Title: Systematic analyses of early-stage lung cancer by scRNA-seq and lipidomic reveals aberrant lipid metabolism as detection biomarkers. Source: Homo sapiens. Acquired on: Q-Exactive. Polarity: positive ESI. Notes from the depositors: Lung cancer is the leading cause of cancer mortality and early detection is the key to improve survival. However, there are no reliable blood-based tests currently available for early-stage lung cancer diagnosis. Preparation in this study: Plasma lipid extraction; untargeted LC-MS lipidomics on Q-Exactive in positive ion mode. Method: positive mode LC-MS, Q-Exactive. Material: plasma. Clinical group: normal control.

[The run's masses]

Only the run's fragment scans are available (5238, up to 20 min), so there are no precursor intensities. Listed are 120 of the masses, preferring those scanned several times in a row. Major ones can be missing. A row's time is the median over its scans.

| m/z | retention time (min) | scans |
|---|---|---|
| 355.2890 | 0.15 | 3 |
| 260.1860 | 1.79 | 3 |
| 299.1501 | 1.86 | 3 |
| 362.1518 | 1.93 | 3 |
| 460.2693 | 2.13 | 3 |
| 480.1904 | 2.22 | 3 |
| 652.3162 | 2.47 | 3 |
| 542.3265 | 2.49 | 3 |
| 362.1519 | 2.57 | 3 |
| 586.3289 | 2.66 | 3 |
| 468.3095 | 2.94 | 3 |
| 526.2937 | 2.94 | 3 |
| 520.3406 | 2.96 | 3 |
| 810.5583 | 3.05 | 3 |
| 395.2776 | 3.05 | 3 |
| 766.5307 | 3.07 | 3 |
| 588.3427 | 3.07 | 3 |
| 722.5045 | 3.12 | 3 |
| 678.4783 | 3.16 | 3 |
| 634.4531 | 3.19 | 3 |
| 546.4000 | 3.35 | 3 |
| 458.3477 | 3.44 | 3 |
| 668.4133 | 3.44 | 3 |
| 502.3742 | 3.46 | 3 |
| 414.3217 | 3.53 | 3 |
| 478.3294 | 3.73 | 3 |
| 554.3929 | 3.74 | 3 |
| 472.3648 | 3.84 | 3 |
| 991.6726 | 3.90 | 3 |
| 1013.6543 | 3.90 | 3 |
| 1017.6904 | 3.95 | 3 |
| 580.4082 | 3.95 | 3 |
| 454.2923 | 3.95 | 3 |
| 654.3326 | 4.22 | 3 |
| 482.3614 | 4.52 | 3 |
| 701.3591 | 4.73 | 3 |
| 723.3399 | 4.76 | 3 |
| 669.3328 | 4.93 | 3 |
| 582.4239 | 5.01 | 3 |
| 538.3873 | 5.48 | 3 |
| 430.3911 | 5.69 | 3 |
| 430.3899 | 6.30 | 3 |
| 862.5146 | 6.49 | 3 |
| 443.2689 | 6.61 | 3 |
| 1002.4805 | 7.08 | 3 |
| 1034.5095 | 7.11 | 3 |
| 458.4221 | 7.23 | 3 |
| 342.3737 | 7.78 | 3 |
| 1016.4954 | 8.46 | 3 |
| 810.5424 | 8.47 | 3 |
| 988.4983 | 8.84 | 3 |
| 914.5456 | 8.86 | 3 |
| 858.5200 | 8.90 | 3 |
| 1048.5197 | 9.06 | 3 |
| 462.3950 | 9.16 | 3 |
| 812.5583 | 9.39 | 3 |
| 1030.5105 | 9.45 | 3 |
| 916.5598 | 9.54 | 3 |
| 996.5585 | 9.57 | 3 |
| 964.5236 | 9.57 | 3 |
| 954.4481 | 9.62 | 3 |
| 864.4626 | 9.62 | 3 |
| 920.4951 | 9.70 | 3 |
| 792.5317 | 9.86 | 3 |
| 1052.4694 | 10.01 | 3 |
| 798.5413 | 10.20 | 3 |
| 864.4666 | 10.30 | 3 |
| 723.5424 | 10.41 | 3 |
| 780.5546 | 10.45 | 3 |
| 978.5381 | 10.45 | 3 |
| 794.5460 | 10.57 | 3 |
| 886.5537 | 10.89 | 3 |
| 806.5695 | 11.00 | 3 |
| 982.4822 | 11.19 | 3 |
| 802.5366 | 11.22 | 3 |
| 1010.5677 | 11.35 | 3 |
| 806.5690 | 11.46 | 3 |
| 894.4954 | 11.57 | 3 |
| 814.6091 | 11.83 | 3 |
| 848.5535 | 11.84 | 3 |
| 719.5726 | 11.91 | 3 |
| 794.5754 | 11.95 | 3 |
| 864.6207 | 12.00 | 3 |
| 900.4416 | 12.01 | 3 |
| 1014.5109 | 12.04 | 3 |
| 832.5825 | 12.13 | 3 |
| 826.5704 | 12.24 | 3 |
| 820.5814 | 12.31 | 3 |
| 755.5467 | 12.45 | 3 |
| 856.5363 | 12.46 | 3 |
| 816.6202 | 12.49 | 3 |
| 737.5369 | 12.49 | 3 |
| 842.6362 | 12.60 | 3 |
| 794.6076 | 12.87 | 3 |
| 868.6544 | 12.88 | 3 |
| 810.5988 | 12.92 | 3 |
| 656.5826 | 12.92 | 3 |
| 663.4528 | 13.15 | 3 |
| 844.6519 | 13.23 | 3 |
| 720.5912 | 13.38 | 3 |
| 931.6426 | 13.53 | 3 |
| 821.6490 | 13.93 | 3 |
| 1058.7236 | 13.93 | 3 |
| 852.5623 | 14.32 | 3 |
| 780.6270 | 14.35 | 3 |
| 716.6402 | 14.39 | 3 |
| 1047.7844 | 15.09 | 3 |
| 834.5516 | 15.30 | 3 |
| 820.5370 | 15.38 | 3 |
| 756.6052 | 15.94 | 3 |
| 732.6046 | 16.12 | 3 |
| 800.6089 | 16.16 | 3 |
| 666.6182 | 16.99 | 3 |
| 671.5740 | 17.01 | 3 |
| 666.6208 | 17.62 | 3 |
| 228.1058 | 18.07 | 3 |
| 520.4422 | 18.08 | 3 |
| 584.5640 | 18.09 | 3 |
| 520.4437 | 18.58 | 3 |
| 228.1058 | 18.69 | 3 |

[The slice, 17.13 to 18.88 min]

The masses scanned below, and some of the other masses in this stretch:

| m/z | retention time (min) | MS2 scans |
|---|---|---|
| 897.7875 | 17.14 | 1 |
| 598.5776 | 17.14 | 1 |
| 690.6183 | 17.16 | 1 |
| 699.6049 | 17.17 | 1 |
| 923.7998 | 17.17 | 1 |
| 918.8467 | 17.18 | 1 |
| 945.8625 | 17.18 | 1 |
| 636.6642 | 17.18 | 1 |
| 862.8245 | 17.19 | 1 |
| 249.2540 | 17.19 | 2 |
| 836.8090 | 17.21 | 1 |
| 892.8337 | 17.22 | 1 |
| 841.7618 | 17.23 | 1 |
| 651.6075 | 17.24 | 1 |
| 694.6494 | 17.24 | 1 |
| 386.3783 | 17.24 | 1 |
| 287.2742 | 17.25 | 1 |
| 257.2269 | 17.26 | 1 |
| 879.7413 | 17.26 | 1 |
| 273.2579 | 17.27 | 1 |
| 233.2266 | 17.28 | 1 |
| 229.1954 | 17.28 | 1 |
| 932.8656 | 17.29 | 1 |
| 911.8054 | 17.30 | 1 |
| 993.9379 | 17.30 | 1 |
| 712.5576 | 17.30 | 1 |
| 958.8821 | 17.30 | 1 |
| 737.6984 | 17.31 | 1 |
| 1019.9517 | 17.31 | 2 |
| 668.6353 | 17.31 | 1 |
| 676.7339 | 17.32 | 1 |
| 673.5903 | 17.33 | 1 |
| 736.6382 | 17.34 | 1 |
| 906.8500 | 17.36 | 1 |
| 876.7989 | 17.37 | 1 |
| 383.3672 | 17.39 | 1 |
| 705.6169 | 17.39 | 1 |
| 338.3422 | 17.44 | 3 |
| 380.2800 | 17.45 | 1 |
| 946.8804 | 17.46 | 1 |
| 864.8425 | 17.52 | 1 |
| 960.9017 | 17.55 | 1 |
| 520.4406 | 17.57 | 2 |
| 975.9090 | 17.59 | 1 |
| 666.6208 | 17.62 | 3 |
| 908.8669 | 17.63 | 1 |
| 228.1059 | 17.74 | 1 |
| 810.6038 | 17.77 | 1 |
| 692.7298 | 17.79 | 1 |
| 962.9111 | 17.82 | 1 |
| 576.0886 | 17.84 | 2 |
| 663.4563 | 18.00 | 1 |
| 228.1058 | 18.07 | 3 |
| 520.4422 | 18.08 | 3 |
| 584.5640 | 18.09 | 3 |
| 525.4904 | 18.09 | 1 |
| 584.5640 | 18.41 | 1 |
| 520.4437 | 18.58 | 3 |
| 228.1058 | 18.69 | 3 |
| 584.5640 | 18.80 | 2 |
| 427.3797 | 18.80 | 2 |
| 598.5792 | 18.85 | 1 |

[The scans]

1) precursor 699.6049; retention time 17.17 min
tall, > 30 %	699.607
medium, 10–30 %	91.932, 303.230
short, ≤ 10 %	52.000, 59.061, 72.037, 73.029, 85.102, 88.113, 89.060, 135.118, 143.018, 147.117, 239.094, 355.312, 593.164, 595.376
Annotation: Ion formula C47H80NaO2+; adduct and structure open. This scan alone may not settle the call.

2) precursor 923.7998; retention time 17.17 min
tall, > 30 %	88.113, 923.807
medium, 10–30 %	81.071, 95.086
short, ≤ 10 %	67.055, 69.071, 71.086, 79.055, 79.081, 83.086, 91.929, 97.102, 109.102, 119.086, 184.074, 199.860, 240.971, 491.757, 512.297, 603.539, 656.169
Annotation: Best ion formula, uncertain: C58H108NaO6+. This scan alone may not settle the call.

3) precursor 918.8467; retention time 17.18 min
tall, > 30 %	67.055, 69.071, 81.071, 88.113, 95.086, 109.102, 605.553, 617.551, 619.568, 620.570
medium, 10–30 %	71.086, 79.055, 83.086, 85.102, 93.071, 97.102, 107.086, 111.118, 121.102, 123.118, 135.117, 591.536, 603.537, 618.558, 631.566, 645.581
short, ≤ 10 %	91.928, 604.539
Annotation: Ion formula C58H112NO6+; adduct and structure open.
Peak assignments:
67.055 = C5H7+
69.071 = C5H9+
71.086 = C5H11+
79.055 = C6H7+
81.071 = C6H9+
83.086 = C6H11+
85.102 = C6H13+
93.071 = C7H9+
95.086 = C7H11+
97.102 = C7H13+
107.086 = C8H11+
109.102 = C8H13+
111.118 = C8H15+
121.102 = C9H13+
123.118 = C9H15+
135.117 = C10H15+
591.536 = C38H71O4+
603.537 = C39H71O4+
605.553 = C39H73O4+
617.551 = C40H73O4+
619.568 = C40H75O4+
631.566 = C41H75O4+
645.581 = C42H77O4+

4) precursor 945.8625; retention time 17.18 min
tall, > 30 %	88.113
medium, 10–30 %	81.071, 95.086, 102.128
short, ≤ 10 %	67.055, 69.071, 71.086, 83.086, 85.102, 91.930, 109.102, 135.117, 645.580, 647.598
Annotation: Ion formula C60H114NO6+; adduct and structure open. Likely class: Glycerolipids. What was isolated is the M+1 isotope of that ion.

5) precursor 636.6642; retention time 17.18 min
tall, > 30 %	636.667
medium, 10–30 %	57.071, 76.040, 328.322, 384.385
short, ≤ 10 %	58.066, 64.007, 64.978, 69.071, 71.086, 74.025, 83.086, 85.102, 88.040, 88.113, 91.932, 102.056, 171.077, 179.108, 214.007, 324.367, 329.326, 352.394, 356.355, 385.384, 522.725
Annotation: Formula candidates: C42H86NO2+, score 0.73. Under C42H86NO2+: fragments: 384.385 C24H50NO2+, 356.355 C22H46NO2+, 352.394 C24H50N+, 328.322 C20H42NO2+, 324.367 C22H46N+, 102.056 C4H8NO2+, 88.113 C5H14N+, 88.040 C3H6NO2+, 85.102 C6H13+, 83.086 C6H11+, 76.040 C2H6NO2+, 74.025 C2H4NO2+, 71.086 C5H11+, 69.071 C5H9+, 58.066 C3H8N+, 57.071 C4H9+. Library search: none.

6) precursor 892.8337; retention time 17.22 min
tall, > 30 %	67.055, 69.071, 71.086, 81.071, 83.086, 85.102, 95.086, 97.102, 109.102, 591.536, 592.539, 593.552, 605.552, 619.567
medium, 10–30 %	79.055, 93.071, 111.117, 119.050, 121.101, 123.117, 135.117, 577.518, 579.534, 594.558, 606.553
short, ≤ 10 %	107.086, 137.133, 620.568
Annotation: Lipid: TG 53:1 (C56H106O6, [M+NH4]+).
Peak assignments:
67.055 = C5H7+
69.071 = C5H9+
71.086 = C5H11+
79.055 = C6H7+
81.071 = C6H9+
83.086 = C6H11+
85.102 = C6H13+
93.071 = C7H9+
95.086 = C7H11+
97.102 = C7H13+
107.086 = C8H11+
109.102 = C8H13+
111.117 = C8H15+
119.050 = C8H7O+
121.101 = C9H13+
123.117 = C9H15+
135.117 = C10H15+
137.133 = C10H17+
577.518 = C37H69O4+
579.534 = C37H71O4+
591.536 = C38H71O4+
593.552 = C38H73O4+
605.552 = C39H73O4+
619.567 = C40H75O4+

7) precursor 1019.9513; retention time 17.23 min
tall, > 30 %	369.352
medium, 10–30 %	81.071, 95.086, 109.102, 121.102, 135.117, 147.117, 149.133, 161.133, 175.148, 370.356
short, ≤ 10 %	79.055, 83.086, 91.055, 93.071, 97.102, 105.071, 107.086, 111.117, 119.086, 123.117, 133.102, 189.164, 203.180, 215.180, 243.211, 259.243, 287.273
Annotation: Fragments with one fitting formula: 123.117 C9H15+, 121.102 C9H13+, 119.086 C9H11+, 109.102 C8H13+, 107.086 C8H11+, 105.071 C8H9+, 97.102 C7H13+, 95.086 C7H11+, 93.071 C7H9+, 91.055 C7H7+, 83.086 C6H11+, 81.071 C6H9+. No formula scored well. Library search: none.

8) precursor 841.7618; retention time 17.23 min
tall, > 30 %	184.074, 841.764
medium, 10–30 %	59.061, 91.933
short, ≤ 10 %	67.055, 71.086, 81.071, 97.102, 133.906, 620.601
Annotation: Fragments with one fitting formula: 97.102 C7H13+, 81.071 C6H9+, 71.086 C5H11+, 67.055 C5H7+, 59.061 C2H7N2+. No formula scored well. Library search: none.

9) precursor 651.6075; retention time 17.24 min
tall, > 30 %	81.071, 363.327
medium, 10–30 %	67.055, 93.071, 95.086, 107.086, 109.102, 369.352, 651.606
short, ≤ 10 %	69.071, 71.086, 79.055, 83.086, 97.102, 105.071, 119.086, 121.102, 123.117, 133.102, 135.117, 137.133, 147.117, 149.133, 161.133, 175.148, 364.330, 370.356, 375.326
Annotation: Tentatively the lipid CE 18:1 (C45H78O2, [M+H]+).
Peak assignments:
67.055 = C5H7+
69.071 = C5H9+
71.086 = C5H11+
79.055 = C6H7+
81.071 = C6H9+
83.086 = C6H11+
93.071 = C7H9+
95.086 = C7H11+
97.102 = C7H13+
105.071 = C8H9+
107.086 = C8H11+
109.102 = C8H13+
119.086 = C9H11+
121.102 = C9H13+
123.117 = C9H15+
133.102 = C10H13+
135.117 = C10H15+
147.117 = C11H15+
149.133 = C11H17+
161.133 = C12H17+
175.148 = C13H19+
363.327 = C24H43O2+
369.352 = C27H45+
375.326 = C25H43O2+
651.606 = C45H79O2+ precursor

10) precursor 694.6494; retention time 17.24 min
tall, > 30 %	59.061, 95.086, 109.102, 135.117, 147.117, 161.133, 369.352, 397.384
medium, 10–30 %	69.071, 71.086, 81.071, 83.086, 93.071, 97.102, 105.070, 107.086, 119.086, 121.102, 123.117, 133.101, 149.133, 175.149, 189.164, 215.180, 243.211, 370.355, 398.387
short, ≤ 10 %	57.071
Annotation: Fragments are those of a cholesteryl ester. Mass fits CE 20:2, C47H80O2, as [M+NH4]+.
Peak assignments:
57.071 = C4H9+
69.071 = C5H9+
71.086 = C5H11+
81.071 = C6H9+
83.086 = C6H11+
93.071 = C7H9+
95.086 = C7H11+
97.102 = C7H13+
105.070 = C8H9+
107.086 = C8H11+
109.102 = C8H13+
119.086 = C9H11+
121.102 = C9H13+
123.117 = C9H15+
133.101 = C10H13+
135.117 = C10H15+
147.117 = C11H15+
149.133 = C11H17+
161.133 = C12H17+
175.149 = C13H19+
189.164 = C14H21+
215.180 = C16H23+
243.211 = C18H27+
369.352 = C27H45+
397.384 = C29H49+

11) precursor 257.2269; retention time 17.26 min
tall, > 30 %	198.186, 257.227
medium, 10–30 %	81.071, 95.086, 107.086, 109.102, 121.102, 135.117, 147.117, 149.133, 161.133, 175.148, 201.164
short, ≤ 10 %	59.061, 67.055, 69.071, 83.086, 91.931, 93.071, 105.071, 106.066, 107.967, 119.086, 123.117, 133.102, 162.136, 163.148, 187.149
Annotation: Ion formula C19H29+; adduct and structure open.
Chance of each structure:
CC12C=CCC1C1CC=C3CCCCC3(C)C1CC2 as [M+H]+, p=0.21
Androstenol, CC12C=CCC1C1CCC3CC(O)CCC3(C)C1CC2 as [M+H-H2O]+, p=0.07
Androstane-3,17-diol, CC12CCC3C(CCC4CC(O)CCC43C)C1CCC2O as [M+H-2H2O]+, p=0.06
CC12CCCC=C1CCC1C2CCC2(C)C(O)CCC12 as [M+H-H2O]+, p=0.04
not listed, p=0.62
Peak assignments:
67.055 = C5H7+ loss of C14H22
81.071 = C6H9+ loss of C13H20
83.086 = C6H11+ loss of C13H18
93.071 = C7H9+ loss of C12H20
95.086 = C7H11+ loss of C12H18
105.071 = C8H9+ loss of C11H20
107.086 = C8H11+ loss of C11H18
109.102 = C8H13+ loss of C11H16
119.086 = C9H11+ loss of C10H18
121.102 = C9H13+ loss of C10H16
123.117 = C9H15+ loss of C10H14
133.102 = C10H13+ loss of C9H16
135.117 = C10H15+ loss of C9H14
147.117 = C11H15+ loss of C8H14
149.133 = C11H17+ loss of C8H12
161.133 = C12H17+ loss of C7H12
163.148 = C12H19+ loss of C7H10
175.148 = C13H19+ loss of C6H10
187.149 = C14H19+ loss of C5H10
201.164 = C15H21+ loss of C4H8
257.227 = C19H29+ precursor

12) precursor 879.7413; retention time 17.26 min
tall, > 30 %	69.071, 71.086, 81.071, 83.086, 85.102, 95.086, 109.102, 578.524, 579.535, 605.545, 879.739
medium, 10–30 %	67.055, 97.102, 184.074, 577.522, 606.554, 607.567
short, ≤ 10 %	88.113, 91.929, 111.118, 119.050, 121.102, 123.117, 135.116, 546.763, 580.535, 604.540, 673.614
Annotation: C55H100NaO6+; most likely C55H100O6 as [M+Na]+. No structure assigned. This scan alone may not settle the call.
Peak assignments:
67.055 = C5H7+
69.071 = C5H9+
71.086 = C5H11+
81.071 = C6H9+
83.086 = C6H11+
85.102 = C6H13+
95.086 = C7H11+
97.102 = C7H13+
109.102 = C8H13+
111.118 = C8H15+
119.050 = C8H7O+
121.102 = C9H13+
123.117 = C9H15+
879.739 = C55H100NaO6+ precursor

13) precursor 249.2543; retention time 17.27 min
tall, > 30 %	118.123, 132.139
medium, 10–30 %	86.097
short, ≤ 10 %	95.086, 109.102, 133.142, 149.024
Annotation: Fragments with one fitting formula: 132.139 C7H18NO+, 118.123 C6H16NO+. No formula scored well. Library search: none.

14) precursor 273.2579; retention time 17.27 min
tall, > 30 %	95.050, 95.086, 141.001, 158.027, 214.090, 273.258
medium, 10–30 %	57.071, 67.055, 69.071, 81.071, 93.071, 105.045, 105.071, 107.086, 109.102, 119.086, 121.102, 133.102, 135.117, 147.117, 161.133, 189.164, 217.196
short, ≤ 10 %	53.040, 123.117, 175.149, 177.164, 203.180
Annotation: Best ion formula, uncertain: C20H33+.
Peak assignments:
53.040 = C4H5+
57.071 = C4H9+
67.055 = C5H7+
69.071 = C5H9+
81.071 = C6H9+ loss of C14H24
93.071 = C7H9+ loss of C13H24
95.086 = C7H11+ loss of C13H22
105.071 = C8H9+ loss of C12H24
107.086 = C8H11+ loss of C12H22
109.102 = C8H13+ loss of C12H20
119.086 = C9H11+ loss of C11H22
121.102 = C9H13+ loss of C11H20
123.117 = C9H15+ loss of C11H18
133.102 = C10H13+ loss of C10H20
135.117 = C10H15+ loss of C10H18
147.117 = C11H15+ loss of C9H18
161.133 = C12H17+ loss of C8H16
175.149 = C13H19+ loss of C7H14
177.164 = C13H21+ loss of C7H12
189.164 = C14H21+ loss of C6H12
203.180 = C15H23+ loss of C5H10
217.196 = C16H25+ loss of C4H8
273.258 = C20H33+ precursor

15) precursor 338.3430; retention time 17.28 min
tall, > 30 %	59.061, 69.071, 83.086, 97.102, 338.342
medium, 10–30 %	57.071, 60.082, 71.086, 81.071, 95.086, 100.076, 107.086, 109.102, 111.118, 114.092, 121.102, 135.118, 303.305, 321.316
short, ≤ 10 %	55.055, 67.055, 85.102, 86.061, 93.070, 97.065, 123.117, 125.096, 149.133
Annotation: C22H44NO+; most likely C22H43NO as [M+H]+. No structure assigned.
Peak assignments:
55.055 = C4H7+
57.071 = C4H9+
60.082 = C3H10N+
67.055 = C5H7+
69.071 = C5H9+
71.086 = C5H11+
81.071 = C6H9+
83.086 = C6H11+
85.102 = C6H13+
86.061 = C4H8NO+
93.070 = C7H9+
95.086 = C7H11+
97.065 = C6H9O+
97.102 = C7H13+
100.076 = C5H10NO+
107.086 = C8H11+
109.102 = C8H13+
111.118 = C8H15+
114.092 = C6H12NO+
121.102 = C9H13+
123.117 = C9H15+
125.096 = C8H13O+
135.118 = C10H15+
149.133 = C11H17+
303.305 = C22H39+ loss of H2O + NH3
321.316 = C22H41O+ loss of NH3
338.342 = C22H44NO+ precursor

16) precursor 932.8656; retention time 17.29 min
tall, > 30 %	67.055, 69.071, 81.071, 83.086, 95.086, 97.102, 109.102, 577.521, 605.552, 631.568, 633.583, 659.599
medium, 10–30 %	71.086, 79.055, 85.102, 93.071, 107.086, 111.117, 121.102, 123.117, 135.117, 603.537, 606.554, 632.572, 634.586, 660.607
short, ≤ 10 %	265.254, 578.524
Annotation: triacylglycerol; TG 56:2; C59H110O6; [M+NH4]+. Sum composition; the individual chains are not resolved.
Peak assignments:
67.055 = C5H7+
69.071 = C5H9+
71.086 = C5H11+
79.055 = C6H7+
81.071 = C6H9+
83.086 = C6H11+
85.102 = C6H13+
93.071 = C7H9+
95.086 = C7H11+
97.102 = C7H13+
107.086 = C8H11+
109.102 = C8H13+
111.117 = C8H15+
121.102 = C9H13+
123.117 = C9H15+
135.117 = C10H15+
265.254 = C18H33O+
577.521 = C37H69O4+
603.537 = C39H71O4+
605.552 = C39H73O4+
631.568 = C41H75O4+
633.583 = C41H77O4+
659.599 = C43H79O4+

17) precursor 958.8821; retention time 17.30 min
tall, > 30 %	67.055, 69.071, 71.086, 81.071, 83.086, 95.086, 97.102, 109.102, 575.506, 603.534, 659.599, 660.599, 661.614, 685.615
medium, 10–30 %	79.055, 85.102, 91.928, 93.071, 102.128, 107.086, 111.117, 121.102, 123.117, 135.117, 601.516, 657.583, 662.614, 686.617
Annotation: Ion formula C61H116NO6+; adduct and structure open.
Peak assignments:
67.055 = C5H7+
69.071 = C5H9+
71.086 = C5H11+
79.055 = C6H7+
81.071 = C6H9+
83.086 = C6H11+
85.102 = C6H13+
93.071 = C7H9+
95.086 = C7H11+
97.102 = C7H13+
107.086 = C8H11+
109.102 = C8H13+
111.117 = C8H15+
121.102 = C9H13+
123.117 = C9H15+
135.117 = C10H15+
575.506 = C37H67O4+
603.534 = C39H71O4+
657.583 = C43H77O4+
659.599 = C43H79O4+
661.614 = C43H81O4+
662.614 = C42H80NO4+
685.615 = C45H81O4+

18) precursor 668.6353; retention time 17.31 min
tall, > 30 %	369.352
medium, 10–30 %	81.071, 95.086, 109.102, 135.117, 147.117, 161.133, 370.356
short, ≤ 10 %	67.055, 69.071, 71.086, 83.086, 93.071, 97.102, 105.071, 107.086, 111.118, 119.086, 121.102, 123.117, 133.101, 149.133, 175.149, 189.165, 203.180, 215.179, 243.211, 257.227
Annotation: Comes out with scan 9, and the two masses fit one molecule, C45H78O2, as [M+H]+ there and [M+NH4]+ here. Fragments are those of a cholesteryl ester. Mass fits CE 18:1, C45H78O2, as [M+NH4]+.
Peak assignments:
67.055 = C5H7+
69.071 = C5H9+
71.086 = C5H11+
81.071 = C6H9+
83.086 = C6H11+
93.071 = C7H9+
95.086 = C7H11+
97.102 = C7H13+
105.071 = C8H9+
107.086 = C8H11+
109.102 = C8H13+
119.086 = C9H11+
121.102 = C9H13+
123.117 = C9H15+
133.101 = C10H13+
135.117 = C10H15+
147.117 = C11H15+
149.133 = C11H17+
161.133 = C12H17+
175.149 = C13H19+
189.165 = C14H21+
203.180 = C15H23+
215.179 = C16H23+
243.211 = C18H27+
369.352 = C27H45+

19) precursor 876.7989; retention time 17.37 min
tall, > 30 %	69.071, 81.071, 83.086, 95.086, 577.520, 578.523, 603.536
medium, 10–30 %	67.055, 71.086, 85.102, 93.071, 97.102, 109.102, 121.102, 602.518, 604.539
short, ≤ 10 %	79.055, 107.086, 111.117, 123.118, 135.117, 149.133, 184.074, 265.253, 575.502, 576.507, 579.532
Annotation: Ion formula C55H106NO6+; adduct and structure open.
Peak assignments:
67.055 = C5H7+
69.071 = C5H9+
71.086 = C5H11+
79.055 = C6H7+
81.071 = C6H9+
83.086 = C6H11+
85.102 = C6H13+
93.071 = C7H9+
95.086 = C7H11+
97.102 = C7H13+
107.086 = C8H11+
109.102 = C8H13+
111.117 = C8H15+
121.102 = C9H13+
123.118 = C9H15+
135.117 = C10H15+
149.133 = C11H17+
265.253 = C18H33O+
576.507 = C36H66NO4+
577.520 = C37H69O4+
603.536 = C39H71O4+

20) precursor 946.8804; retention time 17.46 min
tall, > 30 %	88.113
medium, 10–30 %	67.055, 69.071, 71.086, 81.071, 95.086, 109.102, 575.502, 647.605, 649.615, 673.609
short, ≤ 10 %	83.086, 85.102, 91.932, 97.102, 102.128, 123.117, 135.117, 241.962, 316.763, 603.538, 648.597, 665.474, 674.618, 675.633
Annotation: Ion formula C60H116NO6+; adduct and structure open.
Peak assignments:
67.055 = C5H7+
69.071 = C5H9+
71.086 = C5H11+
81.071 = C6H9+
83.086 = C6H11+
85.102 = C6H13+
95.086 = C7H11+
97.102 = C7H13+
109.102 = C8H13+
123.117 = C9H15+
575.502 = C37H67O4+
603.538 = C39H71O4+
647.605 = C42H79O4+
648.597 = C41H78NO4+
649.615 = C42H81O4+
674.618 = C43H80NO4+
675.633 = C44H83O4+

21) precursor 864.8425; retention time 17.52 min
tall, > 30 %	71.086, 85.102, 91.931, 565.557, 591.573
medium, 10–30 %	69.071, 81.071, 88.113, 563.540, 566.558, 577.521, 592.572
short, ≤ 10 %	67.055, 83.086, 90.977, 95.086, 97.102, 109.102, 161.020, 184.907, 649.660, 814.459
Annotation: C55H110NO5+; most likely C55H106O5 as [M+NH4]+. No structure assigned.
Peak assignments:
67.055 = C5H7+
69.071 = C5H9+
71.086 = C5H11+
81.071 = C6H9+
83.086 = C6H11+
85.102 = C6H13+
95.086 = C7H11+
97.102 = C7H13+
109.102 = C8H13+
563.540 = C37H71O3+
565.557 = C37H73O3+
591.573 = C39H75O3+
592.572 = C38H74NO3+

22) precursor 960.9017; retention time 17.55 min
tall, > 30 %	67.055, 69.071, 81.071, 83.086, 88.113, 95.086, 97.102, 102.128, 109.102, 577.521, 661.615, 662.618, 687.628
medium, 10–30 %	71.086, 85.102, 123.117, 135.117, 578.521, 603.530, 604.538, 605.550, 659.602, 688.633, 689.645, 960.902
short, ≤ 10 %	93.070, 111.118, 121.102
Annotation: Ion formula C61H118NO6+; adduct and structure open.
Peak assignments:
67.055 = C5H7+
69.071 = C5H9+
71.086 = C5H11+
81.071 = C6H9+
83.086 = C6H11+
85.102 = C6H13+
93.070 = C7H9+
95.086 = C7H11+
97.102 = C7H13+
109.102 = C8H13+
111.118 = C8H15+
121.102 = C9H13+
123.117 = C9H15+
135.117 = C10H15+
577.521 = C37H69O4+
604.538 = C38H70NO4+
605.550 = C39H73O4+
659.602 = C43H79O4+
661.615 = C43H81O4+
687.628 = C45H83O4+
689.645 = C45H85O4+
960.902 = C61H118NO6+ precursor

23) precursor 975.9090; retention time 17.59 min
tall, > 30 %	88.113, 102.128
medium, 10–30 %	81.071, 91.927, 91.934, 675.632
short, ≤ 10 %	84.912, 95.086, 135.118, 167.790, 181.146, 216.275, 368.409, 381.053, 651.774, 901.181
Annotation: Ion formula C61H119N2O6+; adduct and structure open. Another ion of the same compound would help confirm this.
Peak assignments:
81.071 = C6H9+
88.113 = C5H14N+
95.086 = C7H11+
102.128 = C6H16N+
135.118 = C10H15+

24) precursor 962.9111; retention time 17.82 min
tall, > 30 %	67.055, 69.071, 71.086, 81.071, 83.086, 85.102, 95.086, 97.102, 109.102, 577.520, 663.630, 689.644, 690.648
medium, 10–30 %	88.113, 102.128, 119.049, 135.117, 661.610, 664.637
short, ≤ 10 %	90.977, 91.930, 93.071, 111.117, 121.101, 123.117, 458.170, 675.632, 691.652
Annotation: Ion formula C61H120NO6+; adduct and structure open. Likely class: Glycerolipids.
Peak assignments:
67.055 = C5H7+
69.071 = C5H9+
71.086 = C5H11+
81.071 = C6H9+
83.086 = C6H11+
85.102 = C6H13+
93.071 = C7H9+
95.086 = C7H11+
97.102 = C7H13+
109.102 = C8H13+
111.117 = C8H15+
119.049 = C8H7O+
121.101 = C9H13+
123.117 = C9H15+
135.117 = C10H15+
577.520 = C37H69O4+
663.630 = C43H83O4+
675.632 = C44H83O4+
689.644 = C45H85O4+

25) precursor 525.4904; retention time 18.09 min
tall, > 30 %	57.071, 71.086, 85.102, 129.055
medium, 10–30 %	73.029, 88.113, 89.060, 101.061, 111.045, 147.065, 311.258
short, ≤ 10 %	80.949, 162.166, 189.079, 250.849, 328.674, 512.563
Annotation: Best ion formula, uncertain: C33H65O4+.
Peak assignments:
57.071 = C4H9+
71.086 = C5H11+
73.029 = C3H5O2+
85.102 = C6H13+
101.061 = C5H9O2+
111.045 = C6H7O2+
129.055 = C6H9O3+
147.065 = C6H11O4+
311.258 = C19H35O3+

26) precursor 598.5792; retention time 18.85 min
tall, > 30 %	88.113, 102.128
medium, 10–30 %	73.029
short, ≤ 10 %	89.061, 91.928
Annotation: Best ion formula, uncertain: C37H76NO4+.
Peak assignments:
73.029 = C3H5O2+

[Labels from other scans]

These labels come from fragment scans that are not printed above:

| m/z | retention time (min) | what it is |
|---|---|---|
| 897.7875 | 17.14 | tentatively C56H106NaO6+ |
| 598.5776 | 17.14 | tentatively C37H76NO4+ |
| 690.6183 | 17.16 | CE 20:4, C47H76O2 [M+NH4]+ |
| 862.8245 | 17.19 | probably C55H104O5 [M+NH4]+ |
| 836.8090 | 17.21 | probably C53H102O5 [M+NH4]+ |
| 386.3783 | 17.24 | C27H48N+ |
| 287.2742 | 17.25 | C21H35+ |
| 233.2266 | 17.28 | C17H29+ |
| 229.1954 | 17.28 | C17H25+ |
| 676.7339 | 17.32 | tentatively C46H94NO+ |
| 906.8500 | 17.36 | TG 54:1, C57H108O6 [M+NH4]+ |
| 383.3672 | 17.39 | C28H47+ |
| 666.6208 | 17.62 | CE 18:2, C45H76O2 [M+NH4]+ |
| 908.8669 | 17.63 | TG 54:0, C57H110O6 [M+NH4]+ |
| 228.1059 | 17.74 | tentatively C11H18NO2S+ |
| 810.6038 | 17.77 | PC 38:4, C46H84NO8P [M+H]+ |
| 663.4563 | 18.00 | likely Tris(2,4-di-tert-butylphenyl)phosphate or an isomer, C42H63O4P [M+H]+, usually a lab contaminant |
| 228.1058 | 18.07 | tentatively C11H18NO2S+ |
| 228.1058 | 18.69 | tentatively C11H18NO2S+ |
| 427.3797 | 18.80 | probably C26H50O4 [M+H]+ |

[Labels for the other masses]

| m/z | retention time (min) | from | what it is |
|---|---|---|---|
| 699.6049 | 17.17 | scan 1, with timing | probably [M+Na]+ of the molecule that gives 694.6494 (CE 20:2) |
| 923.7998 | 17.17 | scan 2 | tentatively C58H108NaO6+ |
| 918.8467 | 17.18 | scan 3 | C58H112NO6+ |
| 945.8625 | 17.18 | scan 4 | perhaps an isotope peak of C60H114NO6+ |
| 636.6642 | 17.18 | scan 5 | unknown |
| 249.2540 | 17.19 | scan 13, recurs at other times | unknown (perhaps background, or a peak's tail) |
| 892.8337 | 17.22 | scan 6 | TG 53:1, C56H106O6 [M+NH4]+ |
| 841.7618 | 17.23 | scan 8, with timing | probably [M+Na]+ of the molecule that gives 836.8090 (C53H102O5) |
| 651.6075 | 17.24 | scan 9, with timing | probably [M+H]+ of the molecule that gives 668.6353 (CE 18:1) |
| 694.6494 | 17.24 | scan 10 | CE 20:2, C47H80O2 [M+NH4]+ |
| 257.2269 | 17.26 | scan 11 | C19H29+ |
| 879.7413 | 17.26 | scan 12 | probably C55H100O6 [M+Na]+ |
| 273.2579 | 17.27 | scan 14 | tentatively C20H33+ |
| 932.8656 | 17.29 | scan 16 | TG 56:2, C59H110O6 [M+NH4]+ |
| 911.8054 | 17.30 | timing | probably [M+Na]+ of the molecule that gives 906.8500 (TG 54:1) |
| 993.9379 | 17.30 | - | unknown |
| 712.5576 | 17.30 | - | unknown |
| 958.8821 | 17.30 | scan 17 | C61H116NO6+ |
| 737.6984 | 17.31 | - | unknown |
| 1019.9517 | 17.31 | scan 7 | unknown |
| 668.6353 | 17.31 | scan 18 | CE 18:1, C45H78O2 [M+NH4]+ |
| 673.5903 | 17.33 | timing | probably [M+Na]+ of the molecule that gives 668.6353 (CE 18:1) |
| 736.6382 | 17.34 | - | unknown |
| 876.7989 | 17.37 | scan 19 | C55H106NO6+ |
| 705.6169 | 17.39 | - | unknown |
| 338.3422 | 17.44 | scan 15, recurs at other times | probably C22H43NO [M+H]+ (perhaps background, or a peak's tail) |
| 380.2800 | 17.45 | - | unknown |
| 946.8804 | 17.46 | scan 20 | C60H116NO6+ |
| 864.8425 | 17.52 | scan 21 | probably C55H106O5 [M+NH4]+ |
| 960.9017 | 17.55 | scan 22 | C61H118NO6+ |
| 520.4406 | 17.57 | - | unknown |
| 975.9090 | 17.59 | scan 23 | probably C61H119N2O6+ |
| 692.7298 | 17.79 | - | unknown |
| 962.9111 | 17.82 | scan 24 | C61H120NO6+ |
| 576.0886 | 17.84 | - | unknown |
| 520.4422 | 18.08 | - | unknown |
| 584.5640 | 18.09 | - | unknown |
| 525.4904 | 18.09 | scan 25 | tentatively C33H65O4+ |
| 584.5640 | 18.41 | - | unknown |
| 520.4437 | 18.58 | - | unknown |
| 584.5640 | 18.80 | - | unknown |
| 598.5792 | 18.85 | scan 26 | tentatively C37H76NO4+ |

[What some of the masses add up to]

- At 17.21 min, 2 masses probably come from one molecule, C53H102O5: 836.8090 [M+NH4]+ and 841.7618 [M+Na]+.
- At 17.24 min, 2 masses probably come from one molecule, CE 20:2 (C47H80O2): 694.6494 [M+NH4]+ and 699.6049 [M+Na]+.
- At 17.31 min, 3 masses probably come from one molecule, CE 18:1 (C45H78O2): 668.6353 [M+NH4]+, 651.6075 [M+H]+ and 673.5903 [M+Na]+.
- At 17.36 min, 2 masses probably come from one molecule, TG 54:1 (C57H108O6): 906.8500 [M+NH4]+ and 911.8054 [M+Na]+.